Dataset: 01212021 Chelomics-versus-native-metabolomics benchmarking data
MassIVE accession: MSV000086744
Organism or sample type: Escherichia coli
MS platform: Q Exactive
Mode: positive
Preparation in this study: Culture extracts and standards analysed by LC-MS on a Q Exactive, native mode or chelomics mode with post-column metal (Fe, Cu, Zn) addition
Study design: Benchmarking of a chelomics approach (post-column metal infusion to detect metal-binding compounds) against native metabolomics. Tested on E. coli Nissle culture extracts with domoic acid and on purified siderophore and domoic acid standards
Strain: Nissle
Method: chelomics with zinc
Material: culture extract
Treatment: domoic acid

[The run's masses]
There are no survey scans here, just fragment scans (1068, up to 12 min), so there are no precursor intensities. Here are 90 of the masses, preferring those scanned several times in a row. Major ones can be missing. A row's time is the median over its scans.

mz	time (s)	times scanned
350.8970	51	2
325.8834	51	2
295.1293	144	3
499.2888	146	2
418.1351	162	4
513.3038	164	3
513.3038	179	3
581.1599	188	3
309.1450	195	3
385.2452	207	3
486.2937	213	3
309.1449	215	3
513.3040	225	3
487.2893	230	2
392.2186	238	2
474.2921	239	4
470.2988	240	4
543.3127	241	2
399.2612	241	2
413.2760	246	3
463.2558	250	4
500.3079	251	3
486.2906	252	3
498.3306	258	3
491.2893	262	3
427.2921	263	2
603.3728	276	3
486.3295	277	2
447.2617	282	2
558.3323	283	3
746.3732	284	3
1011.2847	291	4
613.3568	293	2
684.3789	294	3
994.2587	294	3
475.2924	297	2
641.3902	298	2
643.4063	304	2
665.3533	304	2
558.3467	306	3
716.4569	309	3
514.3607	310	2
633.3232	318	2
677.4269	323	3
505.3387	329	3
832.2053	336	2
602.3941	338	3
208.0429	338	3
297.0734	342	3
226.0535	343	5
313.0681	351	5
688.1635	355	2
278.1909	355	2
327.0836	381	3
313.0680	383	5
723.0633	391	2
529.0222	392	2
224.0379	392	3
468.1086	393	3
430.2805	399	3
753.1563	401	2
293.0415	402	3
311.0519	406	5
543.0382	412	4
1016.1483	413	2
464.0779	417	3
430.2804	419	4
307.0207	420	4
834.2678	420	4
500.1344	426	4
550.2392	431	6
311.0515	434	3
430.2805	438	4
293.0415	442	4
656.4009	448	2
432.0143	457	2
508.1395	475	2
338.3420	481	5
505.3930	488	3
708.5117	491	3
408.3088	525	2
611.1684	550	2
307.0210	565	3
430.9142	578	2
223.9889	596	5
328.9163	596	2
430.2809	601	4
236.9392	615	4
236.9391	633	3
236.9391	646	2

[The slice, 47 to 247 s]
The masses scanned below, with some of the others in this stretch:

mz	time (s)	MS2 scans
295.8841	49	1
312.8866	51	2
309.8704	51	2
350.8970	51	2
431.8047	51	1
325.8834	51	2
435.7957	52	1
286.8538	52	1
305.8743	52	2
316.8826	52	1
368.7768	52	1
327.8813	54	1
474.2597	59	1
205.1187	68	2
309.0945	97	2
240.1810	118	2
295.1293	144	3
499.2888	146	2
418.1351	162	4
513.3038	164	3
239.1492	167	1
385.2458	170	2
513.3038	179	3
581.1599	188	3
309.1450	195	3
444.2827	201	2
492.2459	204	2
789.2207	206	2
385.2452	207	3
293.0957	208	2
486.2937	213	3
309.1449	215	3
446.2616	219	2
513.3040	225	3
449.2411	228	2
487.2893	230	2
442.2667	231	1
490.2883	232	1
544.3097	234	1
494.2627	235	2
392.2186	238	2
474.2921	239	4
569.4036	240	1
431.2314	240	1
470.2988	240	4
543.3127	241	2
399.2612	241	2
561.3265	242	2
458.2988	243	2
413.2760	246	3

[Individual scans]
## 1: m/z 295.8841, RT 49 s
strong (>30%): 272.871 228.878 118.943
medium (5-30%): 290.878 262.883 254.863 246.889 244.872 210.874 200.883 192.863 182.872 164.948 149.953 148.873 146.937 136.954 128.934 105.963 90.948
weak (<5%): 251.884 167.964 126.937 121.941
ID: Likely inorganic or metal-containing ion. Estimated probability 0.80.

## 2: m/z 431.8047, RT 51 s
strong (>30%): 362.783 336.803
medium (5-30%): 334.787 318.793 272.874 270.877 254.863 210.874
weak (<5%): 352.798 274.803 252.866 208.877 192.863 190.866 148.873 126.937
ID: Likely inorganic or metal-containing ion. Estimated probability 0.80.

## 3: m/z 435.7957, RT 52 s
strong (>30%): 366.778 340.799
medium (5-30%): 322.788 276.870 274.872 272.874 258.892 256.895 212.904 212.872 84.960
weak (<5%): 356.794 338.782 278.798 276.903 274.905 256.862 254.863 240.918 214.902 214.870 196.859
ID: Likely inorganic or metal-containing ion. Estimated probability 0.65.

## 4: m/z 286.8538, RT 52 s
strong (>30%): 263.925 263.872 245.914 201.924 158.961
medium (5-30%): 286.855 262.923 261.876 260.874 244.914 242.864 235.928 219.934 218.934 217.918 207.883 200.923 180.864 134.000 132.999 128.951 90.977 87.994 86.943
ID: Likely inorganic or metal-containing ion. Estimated probability 0.65.

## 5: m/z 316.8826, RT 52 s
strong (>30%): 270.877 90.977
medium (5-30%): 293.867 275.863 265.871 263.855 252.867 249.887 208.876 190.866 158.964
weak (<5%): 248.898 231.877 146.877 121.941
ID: Likely inorganic or metal-containing ion. Estimated probability 0.80.

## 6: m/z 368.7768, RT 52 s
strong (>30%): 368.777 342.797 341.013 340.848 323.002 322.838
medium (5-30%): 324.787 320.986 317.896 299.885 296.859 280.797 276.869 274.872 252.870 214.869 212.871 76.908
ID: Likely inorganic or metal-containing ion. Estimated probability 0.65.

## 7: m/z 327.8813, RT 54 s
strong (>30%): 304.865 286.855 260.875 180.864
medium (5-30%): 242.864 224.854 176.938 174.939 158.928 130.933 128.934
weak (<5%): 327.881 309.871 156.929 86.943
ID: Likely inorganic or metal-containing ion. Estimated probability 0.80.

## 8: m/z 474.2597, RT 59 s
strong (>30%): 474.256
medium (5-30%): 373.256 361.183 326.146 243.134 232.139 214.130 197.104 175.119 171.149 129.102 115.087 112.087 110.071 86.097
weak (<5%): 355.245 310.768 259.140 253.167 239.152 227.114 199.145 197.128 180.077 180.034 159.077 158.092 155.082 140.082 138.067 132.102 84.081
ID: Fragments with one fitting formula: 171.149 C9H19N2O+, 159.077 C6H11N2O3+, 158.092 C6H12N3O2+, 155.082 C7H11N2O2+, 140.082 C6H10N3O+, 138.067 C6H8N3O+, 129.102 C6H13N2O+, 115.087 C5H11N2O+, 112.087 C5H10N3+, 110.071 C5H8N3+, 86.097 C5H12N+, 84.081 C5H10N+. Often a marker: 110.071 (histidine immonium), 86.097 (leucine or isoleucine immonium), 84.081 (lysine or pipecolate immonium); isomers are possible.

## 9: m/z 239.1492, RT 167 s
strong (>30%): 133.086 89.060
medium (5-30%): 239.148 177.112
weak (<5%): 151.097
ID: Likely pentaethylene glycol, OCCOCCOCCOCCOCCO (C10H22O6, [M+H]+). Estimated probability 0.90. Likely class: Organooxygen compounds.
Chance of each structure for C10H22O6 [M+H]+:
pentaethylene glycol, OCCOCCOCCOCCOCCO: 90%
other: 10%
Peak formulas, by exact mass:
89.060 C4H9O2+ (*CCOCCO)
133.086 C6H13O3+ (*CCOCCOCCO)
151.097 C6H15O4+ (*OCCOCCOCCO)
177.112 C8H17O4+ (*CCOCCOCCOCCO)
239.148 C10H23O6+ precursor

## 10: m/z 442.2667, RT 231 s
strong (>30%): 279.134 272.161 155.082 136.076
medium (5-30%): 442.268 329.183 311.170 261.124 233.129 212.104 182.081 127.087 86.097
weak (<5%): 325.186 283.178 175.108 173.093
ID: Likely formula C20H35N5O6 ([M+H]+, ion C20H36N5O6+). Estimated probability 1.00. Likely class: Polypeptides.
Peak formulas, by exact mass:
86.097 C5H12N+
127.087 C6H11N2O+
136.076 C8H10NO+
155.082 C7H11N2O2+
182.081 C9H12NO3+
212.104 C9H14N3O3+
233.129 C13H17N2O2+
272.161 C12H22N3O4+ (loss of C8H14N2O2)
279.134 C14H19N2O4+ (loss of C6H17N3O2)
329.183 C14H25N4O5+ (loss of C6H11NO)
442.268 C20H36N5O6+ precursor

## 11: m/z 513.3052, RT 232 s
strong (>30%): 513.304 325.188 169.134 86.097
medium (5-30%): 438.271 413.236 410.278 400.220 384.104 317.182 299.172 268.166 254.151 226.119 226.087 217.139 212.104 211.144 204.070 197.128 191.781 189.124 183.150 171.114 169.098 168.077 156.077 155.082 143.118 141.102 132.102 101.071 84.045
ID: Likely formula C23H40N6O7 ([M+H]+, ion C23H41N6O7+). A better scan would help confirm this. Estimated probability 0.86.
Peak formulas, by exact mass:
84.045 C4H6NO+
86.097 C5H12N+
101.071 C4H9N2O+
132.102 C6H14NO2+
141.102 C7H13N2O+
143.118 C7H15N2O+
155.082 C7H11N2O2+
156.077 C6H10N3O2+
168.077 C7H10N3O2+
169.098 C8H13N2O2+
169.134 C9H17N2O+
183.150 C10H19N2O+
189.124 C8H17N2O3+
197.128 C10H17N2O2+
211.144 C11H19N2O2+
212.104 C9H14N3O3+
226.087 C14H12NO2+
226.119 C10H16N3O3+
254.151 C12H20N3O3+
268.166 C13H22N3O3+
299.172 C13H23N4O4+
317.182 C13H25N4O5+ (loss of C10H16N2O2)
325.188 C15H25N4O4+ (loss of C8H16N2O3)
400.220 C17H30N5O6+ (loss of C6H11NO)
410.278 C20H36N5O4+ (loss of C3H5NO3)
438.271 C21H36N5O5+ (loss of C2H5NO2)
513.304 C23H41N6O7+ precursor

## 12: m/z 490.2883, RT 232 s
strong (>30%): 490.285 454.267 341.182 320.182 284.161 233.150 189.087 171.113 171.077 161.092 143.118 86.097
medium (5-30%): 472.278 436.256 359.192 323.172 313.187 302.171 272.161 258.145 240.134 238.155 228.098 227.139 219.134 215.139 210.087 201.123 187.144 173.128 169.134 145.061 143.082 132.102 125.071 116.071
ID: Likely formula C21H39N5O8 ([M+H]+, ion C21H40N5O8+). Estimated probability 0.99.
Peak formulas, by exact mass:
86.097 C5H12N+
116.071 C5H10NO2+
125.071 C6H9N2O+
132.102 C6H14NO2+
143.082 C6H11N2O2+
143.118 C7H15N2O+
145.061 C5H9N2O3+
161.092 C6H13N2O3+
169.134 C9H17N2O+
171.077 C7H11N2O3+
171.113 C8H15N2O2+
173.128 C8H17N2O2+
187.144 C9H19N2O2+
189.087 C7H13N2O4+
201.123 C9H17N2O3+
210.087 C9H12N3O3+
215.139 C10H19N2O3+
219.134 C9H19N2O4+
227.139 C11H19N2O3+
228.098 C9H14N3O4+
233.150 C10H21N2O4+
238.155 C12H20N3O2+
240.134 C11H18N3O3+
258.145 C11H20N3O4+
272.161 C12H22N3O4+
284.161 C13H22N3O4+
302.171 C13H24N3O5+ (loss of C8H16N2O3)
320.182 C13H26N3O6+ (loss of C8H14N2O2)
323.172 C14H27O8+ (loss of C7H13N5)
341.182 C15H25N4O5+ (loss of C6H15NO3)
359.192 C15H27N4O6+ (loss of C6H13NO2)
436.256 C21H34N5O5+ (loss of 3 H2O)
454.267 C21H36N5O6+ (loss of 2 H2O)
472.278 C21H38N5O7+ (loss of H2O)
490.285 C21H40N5O8+ precursor

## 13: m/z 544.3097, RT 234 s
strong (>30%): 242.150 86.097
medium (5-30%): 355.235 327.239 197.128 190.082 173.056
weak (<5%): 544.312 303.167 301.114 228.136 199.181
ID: Likely formula C23H41N7O8 ([M+H]+, ion C23H42N7O8+). Estimated probability 1.00.
Peak formulas, by exact mass:
86.097 C5H12N+
173.056 C6H9N2O4+
190.082 C6H12N3O4+
197.128 C10H17N2O2+
199.181 C11H23N2O+
242.150 C11H20N3O3+
303.167 C12H23N4O5+
327.239 C16H31N4O3+
355.235 C17H31N4O4+ (loss of C6H11N3O4)
544.312 C23H42N7O8+ precursor

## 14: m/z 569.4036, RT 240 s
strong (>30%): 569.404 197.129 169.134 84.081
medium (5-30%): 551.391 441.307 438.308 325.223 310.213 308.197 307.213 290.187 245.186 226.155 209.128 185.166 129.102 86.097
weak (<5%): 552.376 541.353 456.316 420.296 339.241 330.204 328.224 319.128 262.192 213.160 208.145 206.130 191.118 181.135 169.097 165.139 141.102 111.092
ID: Likely formula C28H52N6O6 ([M+H]+, ion C28H53N6O6+). Estimated probability 0.99.
Peak formulas, by exact mass:
84.081 C5H10N+
86.097 C5H12N+
111.092 C6H11N2+
129.102 C6H13N2O+
141.102 C7H13N2O+
165.139 C10H17N2+
169.097 C8H13N2O2+
169.134 C9H17N2O+
181.135 C10H17N2O+
185.166 C10H21N2O+
191.118 C11H15N2O+
197.129 C10H17N2O2+
206.130 C11H16N3O+
208.145 C11H18N3O+
209.128 C11H17N2O2+
213.160 C11H21N2O2+
226.155 C11H20N3O2+
245.186 C12H25N2O3+
262.192 C15H24N3O+
290.187 C16H24N3O2+
307.213 C16H27N4O2+
308.197 C16H26N3O3+
310.213 C16H28N3O3+
325.223 C16H29N4O3+
328.224 C16H30N3O4+
330.204 C15H28N3O5+
339.241 C19H33NO4+•
420.296 C22H38N5O3+ (loss of C6H15NO3)
438.308 C22H40N5O4+ (loss of C6H13NO2)
441.307 C22H41N4O5+ (loss of C6H12N2O)
551.391 C28H51N6O5+ (loss of H2O)
552.376 C28H50N5O6+ (loss of NH3)
569.404 C28H53N6O6+ precursor

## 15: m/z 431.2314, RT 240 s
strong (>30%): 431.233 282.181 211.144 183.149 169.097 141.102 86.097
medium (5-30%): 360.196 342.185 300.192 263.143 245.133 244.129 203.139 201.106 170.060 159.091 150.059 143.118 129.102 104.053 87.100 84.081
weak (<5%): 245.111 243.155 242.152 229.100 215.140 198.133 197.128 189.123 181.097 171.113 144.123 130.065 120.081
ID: Likely formula C19H34N4O5S ([M+H]+, ion C19H35N4O5S+). Estimated probability 0.99. Likely class: Polypeptides.
Chance of each structure for C19H34N4O5S [M+H]+:
CSCCC(NC(=O)C(CC(C)C)NC(=O)C1CCCN1C(=O)C(C)N)C(=O)O (in silico): 10%
CCC(C)C(NC(=O)C1CCCN1C(=O)C(C)N)C(=O)NC(CCSC)C(=O)O (in silico): 3%
other: 87%
Peak formulas, by exact mass:
84.081 C5H10N+
86.097 C5H12N+
104.053 C4H10NS+
129.102 C6H13N2O+
141.102 C7H13N2O+
143.118 C7H15N2O+
150.059 C5H12NO2S+
159.091 C10H11N2+
169.097 C8H13N2O2+
183.149 C10H19N2O+
201.106 C9H17N2OS+
203.139 C9H19N2O3+
211.144 C11H19N2O2+
215.140 C10H19N2O3+
229.100 C10H17N2O2S+
244.129 C10H18N3O4+ (loss of C9H17NOS)
263.143 C11H23N2O3S+ (loss of C8H12N2O2)
282.181 C14H24N3O3+ (loss of C5H11NO2S)
300.192 C14H26N3O4+ (loss of C5H9NOS)
342.185 C16H28N3O3S+ (loss of C3H7NO2)
360.196 C16H30N3O4S+ (loss of C3H5NO)
431.233 C19H35N4O5S+ precursor

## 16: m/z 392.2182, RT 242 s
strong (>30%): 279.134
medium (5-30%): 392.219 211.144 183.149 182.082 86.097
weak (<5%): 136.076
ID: Composition C20H30N3O5+; not identified further. Possibly formed in the source. Estimated probability 1.00.
Peak formulas, by exact mass:
86.097 C5H12N+
136.076 C8H10NO+
182.082 C9H12NO3+
183.149 C10H19N2O+
211.144 C11H19N2O2+ (loss of C9H11NO3)
279.134 C14H19N2O4+ (loss of C6H11NO)
392.219 C20H30N3O5+ precursor

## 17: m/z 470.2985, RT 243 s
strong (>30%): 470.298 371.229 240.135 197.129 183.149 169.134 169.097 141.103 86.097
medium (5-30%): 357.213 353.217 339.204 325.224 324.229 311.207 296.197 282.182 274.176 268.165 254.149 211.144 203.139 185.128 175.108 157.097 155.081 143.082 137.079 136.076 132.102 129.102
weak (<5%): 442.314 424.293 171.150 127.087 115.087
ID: Likely formula C22H39N5O6 ([M+H]+, ion C22H40N5O6+). Estimated probability 0.93. Likely class: Polypeptides.
Peak formulas, by exact mass:
86.097 C5H12N+
115.087 C5H11N2O+
127.087 C6H11N2O+
129.102 C6H13N2O+
132.102 C6H14NO2+
136.076 C8H10NO+
141.103 C7H13N2O+
143.082 C6H11N2O2+
155.081 C7H11N2O2+
157.097 C7H13N2O2+
169.097 C8H13N2O2+
169.134 C9H17N2O+
171.150 C9H19N2O+
175.108 C7H15N2O3+
183.149 C10H19N2O+
185.128 C9H17N2O2+
197.129 C10H17N2O2+
203.139 C9H19N2O3+
211.144 C11H19N2O2+
240.135 C11H18N3O3+
254.149 C12H20N3O3+
268.165 C13H22N3O3+
274.176 C12H24N3O4+ (loss of C10H16N2O2)
282.182 C14H24N3O3+ (loss of C8H16N2O3)
296.197 C15H26N3O3+ (loss of C7H14N2O3)
311.207 C15H27N4O3+ (loss of C7H13NO3)
324.229 C17H30N3O3+ (loss of C5H10N2O3)
325.224 C16H29N4O3+ (loss of C6H11NO3)
339.204 C16H27N4O4+ (loss of C6H13NO2)
353.217 C17H29N4O4+ (loss of C5H11NO2)
357.213 C16H29N4O5+ (loss of C6H11NO)
371.229 C17H31N4O5+ (loss of C5H9NO)
424.293 C21H38N5O4+ (loss of CH2O2)
470.298 C22H40N5O6+ precursor

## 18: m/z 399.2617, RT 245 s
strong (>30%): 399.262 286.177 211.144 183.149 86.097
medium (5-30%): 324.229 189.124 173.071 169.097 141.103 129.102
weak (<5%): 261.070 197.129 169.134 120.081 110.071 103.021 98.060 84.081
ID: Likely formula C19H34N4O5 ([M+H]+, ion C19H35N4O5+). Estimated probability 0.99. Likely class: Polypeptides.
Peak formulas, by exact mass:
86.097 C5H12N+
98.060 C5H8NO+
120.081 C8H10N+
129.102 C6H13N2O+
141.103 C7H13N2O+
169.097 C8H13N2O2+
173.071 C10H9N2O+
183.149 C10H19N2O+
189.124 C8H17N2O3+
211.144 C11H19N2O2+ (loss of C8H16N2O3)
286.177 C13H24N3O4+ (loss of C6H11NO)
324.229 C17H30N3O3+ (loss of C2H5NO2)
399.262 C19H35N4O5+ precursor

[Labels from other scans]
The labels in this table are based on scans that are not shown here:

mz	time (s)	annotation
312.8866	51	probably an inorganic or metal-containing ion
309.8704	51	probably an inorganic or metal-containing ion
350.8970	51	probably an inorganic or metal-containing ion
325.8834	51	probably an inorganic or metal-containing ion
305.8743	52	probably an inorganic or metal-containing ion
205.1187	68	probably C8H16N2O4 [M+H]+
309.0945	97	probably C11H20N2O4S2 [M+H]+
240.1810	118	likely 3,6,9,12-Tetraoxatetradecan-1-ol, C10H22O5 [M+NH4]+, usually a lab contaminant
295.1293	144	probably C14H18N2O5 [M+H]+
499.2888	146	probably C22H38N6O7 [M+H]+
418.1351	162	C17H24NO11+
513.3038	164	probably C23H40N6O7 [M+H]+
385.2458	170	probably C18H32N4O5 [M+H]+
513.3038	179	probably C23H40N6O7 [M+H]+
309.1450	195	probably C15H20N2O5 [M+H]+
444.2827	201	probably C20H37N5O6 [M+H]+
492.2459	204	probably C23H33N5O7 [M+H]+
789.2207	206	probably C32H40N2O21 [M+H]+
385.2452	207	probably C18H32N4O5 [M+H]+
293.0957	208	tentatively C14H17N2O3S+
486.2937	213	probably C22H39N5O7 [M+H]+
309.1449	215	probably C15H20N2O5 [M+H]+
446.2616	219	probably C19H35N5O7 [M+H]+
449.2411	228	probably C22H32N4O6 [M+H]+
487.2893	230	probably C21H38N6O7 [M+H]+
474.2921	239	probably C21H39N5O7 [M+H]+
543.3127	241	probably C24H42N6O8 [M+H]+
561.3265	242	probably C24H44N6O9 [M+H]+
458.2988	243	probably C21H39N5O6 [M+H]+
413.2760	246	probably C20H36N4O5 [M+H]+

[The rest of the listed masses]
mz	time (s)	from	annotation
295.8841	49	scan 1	probably an inorganic or metal-containing ion
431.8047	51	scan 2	probably an inorganic or metal-containing ion
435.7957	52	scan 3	probably an inorganic or metal-containing ion
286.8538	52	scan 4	probably an inorganic or metal-containing ion
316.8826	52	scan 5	probably an inorganic or metal-containing ion
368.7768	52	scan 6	probably an inorganic or metal-containing ion
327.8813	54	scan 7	probably an inorganic or metal-containing ion
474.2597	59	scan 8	no label
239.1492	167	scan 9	likely pentaethylene glycol, C10H22O6 [M+H]+, usually a lab contaminant
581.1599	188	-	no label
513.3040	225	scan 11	probably C23H40N6O7 [M+H]+
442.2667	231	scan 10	probably C20H35N5O6 [M+H]+
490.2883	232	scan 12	probably C21H39N5O8 [M+H]+
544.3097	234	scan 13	probably C23H41N7O8 [M+H]+
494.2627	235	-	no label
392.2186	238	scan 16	C20H30N3O5+
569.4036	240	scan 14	probably C28H52N6O6 [M+H]+
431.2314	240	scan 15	probably C19H34N4O5S [M+H]+
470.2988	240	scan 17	probably C22H39N5O6 [M+H]+
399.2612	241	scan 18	probably C19H34N4O5 [M+H]+